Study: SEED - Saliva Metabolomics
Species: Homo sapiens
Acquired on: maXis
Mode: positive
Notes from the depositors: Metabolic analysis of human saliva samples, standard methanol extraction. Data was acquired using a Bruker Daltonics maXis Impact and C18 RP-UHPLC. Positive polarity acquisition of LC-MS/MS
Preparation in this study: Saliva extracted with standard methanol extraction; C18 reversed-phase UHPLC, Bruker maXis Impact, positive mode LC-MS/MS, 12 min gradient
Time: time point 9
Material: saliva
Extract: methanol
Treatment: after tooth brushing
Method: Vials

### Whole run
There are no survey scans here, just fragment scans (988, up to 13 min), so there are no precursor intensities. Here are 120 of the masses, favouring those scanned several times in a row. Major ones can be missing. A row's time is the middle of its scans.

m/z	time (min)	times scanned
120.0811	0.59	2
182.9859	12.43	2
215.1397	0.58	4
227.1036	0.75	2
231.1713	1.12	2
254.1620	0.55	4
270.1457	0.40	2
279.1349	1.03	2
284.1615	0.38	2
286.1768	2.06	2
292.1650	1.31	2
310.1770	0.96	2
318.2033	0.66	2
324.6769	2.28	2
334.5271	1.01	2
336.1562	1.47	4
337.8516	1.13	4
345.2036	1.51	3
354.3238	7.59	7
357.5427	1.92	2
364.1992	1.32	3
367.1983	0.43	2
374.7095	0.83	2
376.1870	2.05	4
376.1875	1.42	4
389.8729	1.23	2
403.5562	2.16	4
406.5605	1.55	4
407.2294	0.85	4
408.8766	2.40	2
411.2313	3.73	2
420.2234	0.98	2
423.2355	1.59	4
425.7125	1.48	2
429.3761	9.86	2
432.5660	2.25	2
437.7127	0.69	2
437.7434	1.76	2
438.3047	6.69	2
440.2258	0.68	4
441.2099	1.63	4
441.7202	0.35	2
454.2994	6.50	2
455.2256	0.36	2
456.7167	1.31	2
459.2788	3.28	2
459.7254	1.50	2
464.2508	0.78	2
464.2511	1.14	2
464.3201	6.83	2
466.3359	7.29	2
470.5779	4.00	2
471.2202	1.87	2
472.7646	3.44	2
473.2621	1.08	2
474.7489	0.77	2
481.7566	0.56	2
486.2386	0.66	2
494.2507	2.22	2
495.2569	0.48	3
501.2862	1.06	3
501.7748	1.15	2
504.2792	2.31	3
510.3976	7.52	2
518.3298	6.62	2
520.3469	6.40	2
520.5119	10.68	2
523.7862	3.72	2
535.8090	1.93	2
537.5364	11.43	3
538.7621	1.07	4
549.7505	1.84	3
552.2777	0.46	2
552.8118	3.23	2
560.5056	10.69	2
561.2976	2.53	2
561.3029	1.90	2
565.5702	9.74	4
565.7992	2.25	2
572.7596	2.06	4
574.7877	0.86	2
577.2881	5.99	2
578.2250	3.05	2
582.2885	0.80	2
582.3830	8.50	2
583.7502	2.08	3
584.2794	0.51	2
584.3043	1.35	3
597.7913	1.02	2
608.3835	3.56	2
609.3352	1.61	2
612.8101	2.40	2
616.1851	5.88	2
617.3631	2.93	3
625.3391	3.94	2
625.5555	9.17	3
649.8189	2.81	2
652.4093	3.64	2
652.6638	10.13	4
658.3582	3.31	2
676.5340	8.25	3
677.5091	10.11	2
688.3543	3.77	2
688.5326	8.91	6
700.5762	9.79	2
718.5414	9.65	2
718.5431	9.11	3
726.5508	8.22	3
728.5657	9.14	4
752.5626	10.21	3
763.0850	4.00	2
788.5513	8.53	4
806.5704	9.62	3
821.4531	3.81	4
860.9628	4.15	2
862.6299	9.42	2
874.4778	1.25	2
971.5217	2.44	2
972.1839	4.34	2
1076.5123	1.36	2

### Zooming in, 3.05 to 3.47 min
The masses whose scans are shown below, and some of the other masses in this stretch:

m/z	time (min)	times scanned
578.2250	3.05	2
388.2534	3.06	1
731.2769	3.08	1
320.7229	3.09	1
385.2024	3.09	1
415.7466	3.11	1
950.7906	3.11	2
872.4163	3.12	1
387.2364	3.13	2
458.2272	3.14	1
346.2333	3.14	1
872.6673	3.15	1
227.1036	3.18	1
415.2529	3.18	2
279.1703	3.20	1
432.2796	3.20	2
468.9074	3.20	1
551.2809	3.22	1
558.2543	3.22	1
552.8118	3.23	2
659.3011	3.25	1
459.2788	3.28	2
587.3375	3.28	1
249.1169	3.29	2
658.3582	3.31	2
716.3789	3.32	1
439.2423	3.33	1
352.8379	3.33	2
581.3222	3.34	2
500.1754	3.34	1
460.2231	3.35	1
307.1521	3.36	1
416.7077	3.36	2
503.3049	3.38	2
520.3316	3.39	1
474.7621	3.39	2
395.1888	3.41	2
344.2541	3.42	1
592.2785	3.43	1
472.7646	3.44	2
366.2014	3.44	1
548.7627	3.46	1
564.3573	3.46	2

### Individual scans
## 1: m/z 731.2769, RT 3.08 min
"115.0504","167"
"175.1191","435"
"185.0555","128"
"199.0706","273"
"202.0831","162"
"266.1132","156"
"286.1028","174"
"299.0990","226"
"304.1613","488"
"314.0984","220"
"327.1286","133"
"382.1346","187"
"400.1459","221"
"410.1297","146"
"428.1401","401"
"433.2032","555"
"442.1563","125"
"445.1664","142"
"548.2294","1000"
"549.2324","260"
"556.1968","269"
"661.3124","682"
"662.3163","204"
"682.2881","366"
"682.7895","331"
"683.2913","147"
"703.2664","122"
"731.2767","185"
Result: No annotation.

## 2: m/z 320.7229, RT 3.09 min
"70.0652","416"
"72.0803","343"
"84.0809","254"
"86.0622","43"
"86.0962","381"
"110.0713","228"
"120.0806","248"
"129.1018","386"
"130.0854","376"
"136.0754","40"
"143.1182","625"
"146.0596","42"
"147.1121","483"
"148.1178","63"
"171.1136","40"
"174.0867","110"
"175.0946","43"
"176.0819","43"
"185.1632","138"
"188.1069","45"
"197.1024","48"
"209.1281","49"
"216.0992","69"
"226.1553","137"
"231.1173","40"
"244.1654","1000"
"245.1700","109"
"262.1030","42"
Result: Low-mass fragments fit 86.0962 C5H12N+, 84.0809 C5H10N+, 72.0803 C4H10N+, 70.0652 C4H8N+. Possible markers: 86.0962 (leucine or isoleucine immonium), 84.0809 (lysine or pipecolate immonium), 70.0652 (proline immonium).

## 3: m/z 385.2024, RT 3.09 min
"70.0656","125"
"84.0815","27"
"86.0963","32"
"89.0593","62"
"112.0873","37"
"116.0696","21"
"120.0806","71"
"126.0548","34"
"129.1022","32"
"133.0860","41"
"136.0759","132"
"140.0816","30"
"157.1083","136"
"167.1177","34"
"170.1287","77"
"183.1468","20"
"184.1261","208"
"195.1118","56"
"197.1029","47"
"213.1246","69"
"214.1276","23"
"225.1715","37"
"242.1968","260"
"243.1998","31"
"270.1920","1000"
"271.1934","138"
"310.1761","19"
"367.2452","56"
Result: Low-mass fragments fit 89.0593 C4H9O2+, 70.0656 C4H8N+.

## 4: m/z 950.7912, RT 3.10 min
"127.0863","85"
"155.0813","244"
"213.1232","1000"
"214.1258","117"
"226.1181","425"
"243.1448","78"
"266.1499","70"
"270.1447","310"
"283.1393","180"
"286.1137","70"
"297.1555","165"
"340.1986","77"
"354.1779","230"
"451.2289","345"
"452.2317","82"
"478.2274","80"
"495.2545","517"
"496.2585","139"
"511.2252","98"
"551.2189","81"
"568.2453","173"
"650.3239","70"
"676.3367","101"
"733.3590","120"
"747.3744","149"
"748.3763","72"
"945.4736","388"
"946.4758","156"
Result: Unassigned.

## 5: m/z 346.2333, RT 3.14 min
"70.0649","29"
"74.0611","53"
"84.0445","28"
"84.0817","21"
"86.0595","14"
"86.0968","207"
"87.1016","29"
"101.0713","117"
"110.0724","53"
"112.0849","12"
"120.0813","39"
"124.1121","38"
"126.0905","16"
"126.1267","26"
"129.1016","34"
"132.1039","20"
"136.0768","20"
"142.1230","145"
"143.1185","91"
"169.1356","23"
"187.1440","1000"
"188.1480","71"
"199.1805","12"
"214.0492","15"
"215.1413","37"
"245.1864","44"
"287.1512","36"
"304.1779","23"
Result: Likely formula C16H31N3O5 ([M+H]+, ion C16H32N3O5+).
Annotated peaks: 74.0611: C3H8NO+; 86.0968: C5H12N+; 101.0713: C4H9N2O+; 110.0724: C5H8N3+; 142.1230: C8H16NO+; 143.1185: C7H15N2O+; 187.1440: C9H19N2O2+; 245.1864: C12H25N2O3+
Chance of each structure for C16H31N3O5 [M+H]+: Thr-Ile-Leu, CCC(C)C(NC(=O)C(N)C(C)O)C(=O)NC(CC(C)C)C(=O)O (10%); Thr-Ile-Ile, CCC(C)C(NC(=O)C(NC(=O)C(N)C(C)O)C(C)CC)C(=O)O (8%); Thr-Leu-Ile, CCC(C)C(NC(=O)C(CC(C)C)NC(=O)C(N)C(C)O)C(=O)O (5%); Thr-Leu-Leu, CC(C)CC(NC(=O)C(CC(C)C)NC(=O)C(N)C(C)O)C(=O)O (4%); other (73%)

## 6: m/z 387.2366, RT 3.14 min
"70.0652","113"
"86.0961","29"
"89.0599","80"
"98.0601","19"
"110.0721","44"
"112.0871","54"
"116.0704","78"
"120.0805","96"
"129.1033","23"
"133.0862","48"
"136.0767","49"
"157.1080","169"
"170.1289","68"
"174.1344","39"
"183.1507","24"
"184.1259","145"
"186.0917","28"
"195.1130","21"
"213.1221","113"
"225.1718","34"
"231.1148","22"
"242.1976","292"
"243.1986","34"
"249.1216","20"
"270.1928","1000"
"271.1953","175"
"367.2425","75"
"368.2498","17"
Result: Low-mass fragments fit 116.0704 C5H10NO2+, 89.0599 C4H9O2+, 70.0652 C4H8N+.

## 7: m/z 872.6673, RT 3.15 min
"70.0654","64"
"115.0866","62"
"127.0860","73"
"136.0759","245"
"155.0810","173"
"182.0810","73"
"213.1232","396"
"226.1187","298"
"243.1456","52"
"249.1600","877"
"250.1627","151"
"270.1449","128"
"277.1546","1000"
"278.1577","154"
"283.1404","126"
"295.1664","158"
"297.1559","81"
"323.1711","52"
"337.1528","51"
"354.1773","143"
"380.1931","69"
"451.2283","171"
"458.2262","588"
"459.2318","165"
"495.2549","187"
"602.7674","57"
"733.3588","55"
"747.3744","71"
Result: Low-mass fragments fit 115.0866 C5H11N2O+, 70.0654 C4H8N+.

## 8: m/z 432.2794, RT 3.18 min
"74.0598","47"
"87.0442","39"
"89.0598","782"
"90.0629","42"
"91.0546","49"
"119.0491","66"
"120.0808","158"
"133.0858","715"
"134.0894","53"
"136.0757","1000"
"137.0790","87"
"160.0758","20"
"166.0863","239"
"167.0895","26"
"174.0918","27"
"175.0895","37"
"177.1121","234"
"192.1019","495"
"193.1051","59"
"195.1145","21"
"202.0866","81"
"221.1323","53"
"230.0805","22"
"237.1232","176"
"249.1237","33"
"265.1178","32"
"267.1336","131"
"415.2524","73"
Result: Best ion formula, uncertain: C18H42NO10+.
Annotated peaks: 89.0598: C4H9O2+; 91.0546: C7H7+; 119.0491: C8H7O+; 133.0858: C6H13O3+; 166.0863: C9H12NO2+; 177.1121: C8H17O4+; 192.1019: C11H14NO2+; 202.0866: C12H12NO2+; 221.1323: C17H17+; 415.2524: C18H39O10+

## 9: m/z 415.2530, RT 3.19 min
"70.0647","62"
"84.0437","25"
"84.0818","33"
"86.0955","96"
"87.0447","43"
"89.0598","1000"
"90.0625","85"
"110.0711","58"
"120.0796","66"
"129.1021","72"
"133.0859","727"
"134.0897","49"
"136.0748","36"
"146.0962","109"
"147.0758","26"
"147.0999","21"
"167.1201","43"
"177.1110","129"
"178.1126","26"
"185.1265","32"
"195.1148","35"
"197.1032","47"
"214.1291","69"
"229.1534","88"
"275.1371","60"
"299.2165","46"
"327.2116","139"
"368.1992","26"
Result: [M+H]+ of C18H38O10, probably Nonaethylene glycol, OCCOCCOCCOCCOCCOCCOCCOCCOCCO.
Annotated peaks: 87.0447: C4H7O2+; 89.0598: C4H9O2+; 133.0859: C6H13O3+; 177.1110: C8H17O4+; 197.1032: C7H17O6+
Chance of each structure for C18H38O10 [M+H]+: Nonaethylene glycol, OCCOCCOCCOCCOCCOCCOCCOCCOCCO (70%); other (30%)

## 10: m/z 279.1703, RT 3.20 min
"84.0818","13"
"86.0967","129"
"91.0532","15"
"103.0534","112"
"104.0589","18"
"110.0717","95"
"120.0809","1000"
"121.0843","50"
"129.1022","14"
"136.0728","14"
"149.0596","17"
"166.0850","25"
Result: [M+H]+ of C15H22N2O3; a weak lead is 2-[[(2S)-2-amino-3-phenylpropanoyl]amino]hexanoic acid, CCCCC(NC(=O)C(N)Cc1ccccc1)C(=O)O or something close to it. Class: Carboxylic acids and derivatives.
Annotated peaks: 86.0967: C5H12N+; 103.0534: C8H7+; 120.0809: C8H10N+

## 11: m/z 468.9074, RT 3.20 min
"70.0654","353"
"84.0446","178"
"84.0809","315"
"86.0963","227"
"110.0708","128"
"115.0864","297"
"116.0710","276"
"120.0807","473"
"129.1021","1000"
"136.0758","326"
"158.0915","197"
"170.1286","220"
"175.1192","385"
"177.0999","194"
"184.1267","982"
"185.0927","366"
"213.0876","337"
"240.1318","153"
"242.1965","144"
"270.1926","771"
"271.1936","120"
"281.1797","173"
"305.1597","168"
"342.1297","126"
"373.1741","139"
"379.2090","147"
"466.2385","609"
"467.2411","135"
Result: Low-mass fragments fit 116.0710 C5H10NO2+, 115.0864 C5H11N2O+, 86.0963 C5H12N+, 84.0809 C5H10N+, 70.0654 C4H8N+. Possible markers: 86.0963 (leucine or isoleucine immonium), 84.0809 (lysine or pipecolate immonium), 70.0654 (proline immonium).

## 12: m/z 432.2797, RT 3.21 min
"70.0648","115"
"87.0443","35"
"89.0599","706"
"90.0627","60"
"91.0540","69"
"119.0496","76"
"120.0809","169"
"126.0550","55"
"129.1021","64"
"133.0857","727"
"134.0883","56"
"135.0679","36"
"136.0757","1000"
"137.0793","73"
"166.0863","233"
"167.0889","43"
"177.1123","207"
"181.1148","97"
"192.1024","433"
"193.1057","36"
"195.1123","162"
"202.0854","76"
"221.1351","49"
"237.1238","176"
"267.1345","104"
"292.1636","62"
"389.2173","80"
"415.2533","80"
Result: Elutes with scan 9, and together they fit one molecule, C18H38O10, as [M+H]+ there and [M+NH4]+ here. The ion is then C18H42NO10+.
Annotated peaks: 89.0599: C4H9O2+; 91.0540: C7H7+; 119.0496: C8H7O+; 133.0857: C6H13O3+; 166.0863: C9H12NO2+; 177.1123: C8H17O4+; 192.1024: C11H14NO2+; 202.0854: C12H12NO2+; 221.1351: C17H17+; 415.2533: C18H39O10+

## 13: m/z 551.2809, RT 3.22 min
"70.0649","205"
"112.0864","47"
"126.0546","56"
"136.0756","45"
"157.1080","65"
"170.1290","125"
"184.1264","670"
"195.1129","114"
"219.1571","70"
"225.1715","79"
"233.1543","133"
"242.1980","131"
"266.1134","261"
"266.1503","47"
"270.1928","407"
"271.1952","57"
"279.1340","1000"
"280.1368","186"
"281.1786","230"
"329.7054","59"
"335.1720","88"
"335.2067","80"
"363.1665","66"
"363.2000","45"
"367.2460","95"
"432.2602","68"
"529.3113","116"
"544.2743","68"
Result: Likely formula C25H38N6O8 ([M+H]+, ion C25H39N6O8+). This scan alone may not settle the call.
Annotated peaks: 70.0649: C4H8N+; 112.0864: C5H10N3+; 126.0546: C6H8NO2+; 136.0756: C8H10NO+; 157.1080: C6H13N4O+; 170.1290: C8H16N3O+; 195.1129: C10H15N2O2+; 219.1571: C7H19N6O2+; 225.1715: C11H21N4O+; 242.1980: C11H24N5O+; 266.1503: C13H20N3O3+; 270.1928: C12H24N5O2+

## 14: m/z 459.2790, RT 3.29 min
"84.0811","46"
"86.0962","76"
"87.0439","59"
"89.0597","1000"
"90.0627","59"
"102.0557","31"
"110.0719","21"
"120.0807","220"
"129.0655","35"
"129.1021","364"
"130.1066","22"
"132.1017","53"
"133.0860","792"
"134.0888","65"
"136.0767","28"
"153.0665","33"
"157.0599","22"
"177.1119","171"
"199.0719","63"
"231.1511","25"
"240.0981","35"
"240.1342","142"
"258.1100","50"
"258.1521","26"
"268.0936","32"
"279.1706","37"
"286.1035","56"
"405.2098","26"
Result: Low-mass fragments fit 89.0597 C4H9O2+, 87.0439 C4H7O2+, 86.0962 C5H12N+. Possible markers: 89.0597 (polyethylene glycol unit).

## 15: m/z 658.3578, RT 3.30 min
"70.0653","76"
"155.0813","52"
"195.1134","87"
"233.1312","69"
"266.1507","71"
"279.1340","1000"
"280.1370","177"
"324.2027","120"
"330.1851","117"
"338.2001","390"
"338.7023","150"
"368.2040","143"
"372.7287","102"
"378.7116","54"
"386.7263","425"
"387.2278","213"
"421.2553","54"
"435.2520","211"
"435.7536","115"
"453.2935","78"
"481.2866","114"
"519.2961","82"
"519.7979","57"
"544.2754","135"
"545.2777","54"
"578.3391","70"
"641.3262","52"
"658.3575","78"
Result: Best ion formula, uncertain: C32H48N7O8+.
Annotated peaks: 70.0653: C4H8N+; 195.1134: C10H15N2O2+; 266.1507: C13H20N3O3+; 544.2754: C27H38N5O7+; 641.3262: C32H45N6O8+; 658.3575: C32H48N7O8+ (precursor)

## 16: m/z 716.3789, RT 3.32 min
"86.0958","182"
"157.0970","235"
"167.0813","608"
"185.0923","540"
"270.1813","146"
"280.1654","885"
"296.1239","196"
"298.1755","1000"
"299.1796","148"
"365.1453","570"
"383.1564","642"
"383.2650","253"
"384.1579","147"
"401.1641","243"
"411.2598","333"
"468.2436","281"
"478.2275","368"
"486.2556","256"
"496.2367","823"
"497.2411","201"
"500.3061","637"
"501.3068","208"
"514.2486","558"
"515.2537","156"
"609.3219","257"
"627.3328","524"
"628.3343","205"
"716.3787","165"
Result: Likely formula C31H53N7O12 ([M+H]+, ion C31H54N7O12+).
Annotated peaks: 86.0958: C5H12N+; 157.0970: C7H13N2O2+; 167.0813: C8H11N2O2+; 185.0923: C8H13N2O3+; 270.1813: C13H24N3O3+; 716.3787: C31H54N7O12+ (precursor)

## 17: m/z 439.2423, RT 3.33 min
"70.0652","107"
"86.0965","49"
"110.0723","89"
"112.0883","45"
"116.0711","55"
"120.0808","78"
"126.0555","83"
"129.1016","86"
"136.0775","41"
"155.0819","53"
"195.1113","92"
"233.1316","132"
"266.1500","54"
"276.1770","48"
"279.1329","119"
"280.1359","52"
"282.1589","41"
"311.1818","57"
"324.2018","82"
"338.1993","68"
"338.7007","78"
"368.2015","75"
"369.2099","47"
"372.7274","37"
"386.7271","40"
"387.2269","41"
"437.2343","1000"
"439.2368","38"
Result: Low-mass fragments fit 116.0711 C5H10NO2+, 70.0652 C4H8N+.

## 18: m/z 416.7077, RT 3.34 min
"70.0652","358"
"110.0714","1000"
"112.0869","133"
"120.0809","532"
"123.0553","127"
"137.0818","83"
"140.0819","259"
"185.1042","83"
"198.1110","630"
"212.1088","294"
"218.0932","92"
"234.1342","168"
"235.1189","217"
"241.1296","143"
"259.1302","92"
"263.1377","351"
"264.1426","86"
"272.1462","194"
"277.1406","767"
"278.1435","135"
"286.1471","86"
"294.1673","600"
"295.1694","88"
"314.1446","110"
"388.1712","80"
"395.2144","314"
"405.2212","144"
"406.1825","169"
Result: Low-mass fragments fit 70.0652 C4H8N+. Possible markers: 70.0652 (proline immonium).

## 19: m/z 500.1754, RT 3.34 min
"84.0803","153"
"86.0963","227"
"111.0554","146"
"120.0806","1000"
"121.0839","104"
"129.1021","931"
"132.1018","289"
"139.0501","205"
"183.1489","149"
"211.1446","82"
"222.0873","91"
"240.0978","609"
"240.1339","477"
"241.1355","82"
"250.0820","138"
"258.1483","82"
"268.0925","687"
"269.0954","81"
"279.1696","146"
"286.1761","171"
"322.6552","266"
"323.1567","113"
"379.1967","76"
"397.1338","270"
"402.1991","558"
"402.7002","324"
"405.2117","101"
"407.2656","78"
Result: Neutral losses: H3PO4 to 402.1991. Low-mass fragments fit 86.0963 C5H12N+, 84.0803 C5H10N+. Possible markers: 86.0963 (leucine or isoleucine immonium), 84.0803 (lysine or pipecolate immonium).

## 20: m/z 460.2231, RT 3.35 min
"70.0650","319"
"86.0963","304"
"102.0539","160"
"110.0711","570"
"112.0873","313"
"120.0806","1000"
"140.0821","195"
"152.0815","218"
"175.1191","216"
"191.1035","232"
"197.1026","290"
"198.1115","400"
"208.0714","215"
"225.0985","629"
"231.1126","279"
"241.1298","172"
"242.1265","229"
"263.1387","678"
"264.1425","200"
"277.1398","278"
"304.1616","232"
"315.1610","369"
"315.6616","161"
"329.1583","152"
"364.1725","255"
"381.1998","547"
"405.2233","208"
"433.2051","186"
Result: Low-mass fragments fit 102.0539 C4H8NO2+, 86.0963 C5H12N+, 70.0650 C4H8N+. Possible markers: 86.0963 (leucine or isoleucine immonium), 70.0650 (proline immonium).

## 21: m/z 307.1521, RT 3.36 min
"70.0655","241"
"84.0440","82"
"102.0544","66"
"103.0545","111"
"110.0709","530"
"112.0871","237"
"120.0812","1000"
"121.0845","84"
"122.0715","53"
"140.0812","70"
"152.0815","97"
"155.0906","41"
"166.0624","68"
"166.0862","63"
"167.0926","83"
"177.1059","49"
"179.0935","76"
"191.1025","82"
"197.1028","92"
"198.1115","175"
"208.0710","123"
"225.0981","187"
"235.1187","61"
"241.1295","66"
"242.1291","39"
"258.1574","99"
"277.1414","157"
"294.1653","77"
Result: Neutral losses: CH2O to 277.1414. Low-mass fragments fit 102.0544 C4H8NO2+, 70.0655 C4H8N+. Possible markers: 70.0655 (proline immonium).

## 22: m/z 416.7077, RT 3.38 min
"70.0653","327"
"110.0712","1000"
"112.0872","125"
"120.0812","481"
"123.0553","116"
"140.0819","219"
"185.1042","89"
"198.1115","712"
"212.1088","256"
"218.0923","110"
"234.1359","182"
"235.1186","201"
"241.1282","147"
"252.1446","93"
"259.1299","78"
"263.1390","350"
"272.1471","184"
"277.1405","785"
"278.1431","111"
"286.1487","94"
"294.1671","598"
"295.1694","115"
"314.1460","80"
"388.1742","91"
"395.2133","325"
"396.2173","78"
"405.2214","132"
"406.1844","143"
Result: Low-mass fragments fit 70.0653 C4H8N+. Possible markers: 70.0653 (proline immonium).

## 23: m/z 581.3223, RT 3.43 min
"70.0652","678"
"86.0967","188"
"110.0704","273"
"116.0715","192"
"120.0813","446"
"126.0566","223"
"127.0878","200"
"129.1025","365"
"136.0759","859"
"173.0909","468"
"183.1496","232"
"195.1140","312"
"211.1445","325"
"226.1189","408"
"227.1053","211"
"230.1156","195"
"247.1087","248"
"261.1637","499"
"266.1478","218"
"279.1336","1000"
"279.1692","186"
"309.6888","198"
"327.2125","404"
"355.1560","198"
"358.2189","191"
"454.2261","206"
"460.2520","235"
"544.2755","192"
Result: Low-mass fragments fit 116.0715 C5H10NO2+, 86.0967 C5H12N+, 70.0652 C4H8N+. Possible markers: 86.0967 (leucine or isoleucine immonium), 70.0652 (proline immonium).

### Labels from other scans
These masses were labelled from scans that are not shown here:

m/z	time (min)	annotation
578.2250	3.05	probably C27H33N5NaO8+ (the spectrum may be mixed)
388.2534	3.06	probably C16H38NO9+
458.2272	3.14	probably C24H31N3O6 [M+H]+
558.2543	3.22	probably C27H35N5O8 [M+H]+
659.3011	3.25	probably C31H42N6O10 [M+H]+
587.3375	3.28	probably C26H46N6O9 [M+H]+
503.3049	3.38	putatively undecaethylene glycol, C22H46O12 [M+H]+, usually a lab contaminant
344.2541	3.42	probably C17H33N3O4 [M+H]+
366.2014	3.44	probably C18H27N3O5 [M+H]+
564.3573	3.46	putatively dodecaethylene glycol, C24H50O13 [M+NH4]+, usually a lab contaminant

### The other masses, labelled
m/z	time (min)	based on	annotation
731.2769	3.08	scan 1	not assigned
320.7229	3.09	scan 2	not assigned
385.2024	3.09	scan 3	not assigned
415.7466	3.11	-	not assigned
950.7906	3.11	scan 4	not assigned
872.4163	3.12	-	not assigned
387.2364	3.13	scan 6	not assigned
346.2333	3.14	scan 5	probably C16H31N3O5 [M+H]+
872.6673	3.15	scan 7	not assigned
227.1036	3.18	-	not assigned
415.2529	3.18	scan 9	likely Nonaethylene glycol, C18H38O10 [M+H]+, usually a lab contaminant
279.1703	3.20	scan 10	tentatively 2-[[(2S)-2-amino-3-phenylpropanoyl]amino]hexanoic acid or an isomer, C15H22N2O3 [M+H]+
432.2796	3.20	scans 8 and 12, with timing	probably [M+NH4]+ of the molecule that gives 415.2529 (likely Nonaethylene glycol), usually a lab contaminant
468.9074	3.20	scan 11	not assigned
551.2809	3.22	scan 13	probably C25H38N6O8 [M+H]+
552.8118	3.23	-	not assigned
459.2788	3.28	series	likely an ethoxylated polymer, in a series with steps of C2H4O
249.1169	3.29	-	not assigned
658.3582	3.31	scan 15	tentatively C32H48N7O8+
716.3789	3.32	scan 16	probably C31H53N7O12 [M+H]+
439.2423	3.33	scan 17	not assigned
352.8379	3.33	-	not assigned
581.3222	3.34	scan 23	not assigned
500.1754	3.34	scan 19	not assigned
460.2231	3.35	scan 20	not assigned
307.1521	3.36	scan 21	not assigned
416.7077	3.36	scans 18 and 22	not assigned
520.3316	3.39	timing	probably [M+NH4]+ of the molecule that gives 503.3049 (putatively undecaethylene glycol), usually a lab contaminant
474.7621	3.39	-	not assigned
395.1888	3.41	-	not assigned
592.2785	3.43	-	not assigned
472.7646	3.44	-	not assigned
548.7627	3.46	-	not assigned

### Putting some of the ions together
- At 3.18 min, 2 masses probably come from one molecule, likely Nonaethylene glycol (C18H38O10), usually a lab contaminant: 415.2529 [M+H]+ and 432.2796 [M+NH4]+.
- At 3.38 min, 2 masses probably come from one molecule, putatively undecaethylene glycol (C22H46O12), usually a lab contaminant: 503.3049 [M+H]+ and 520.3316 [M+NH4]+.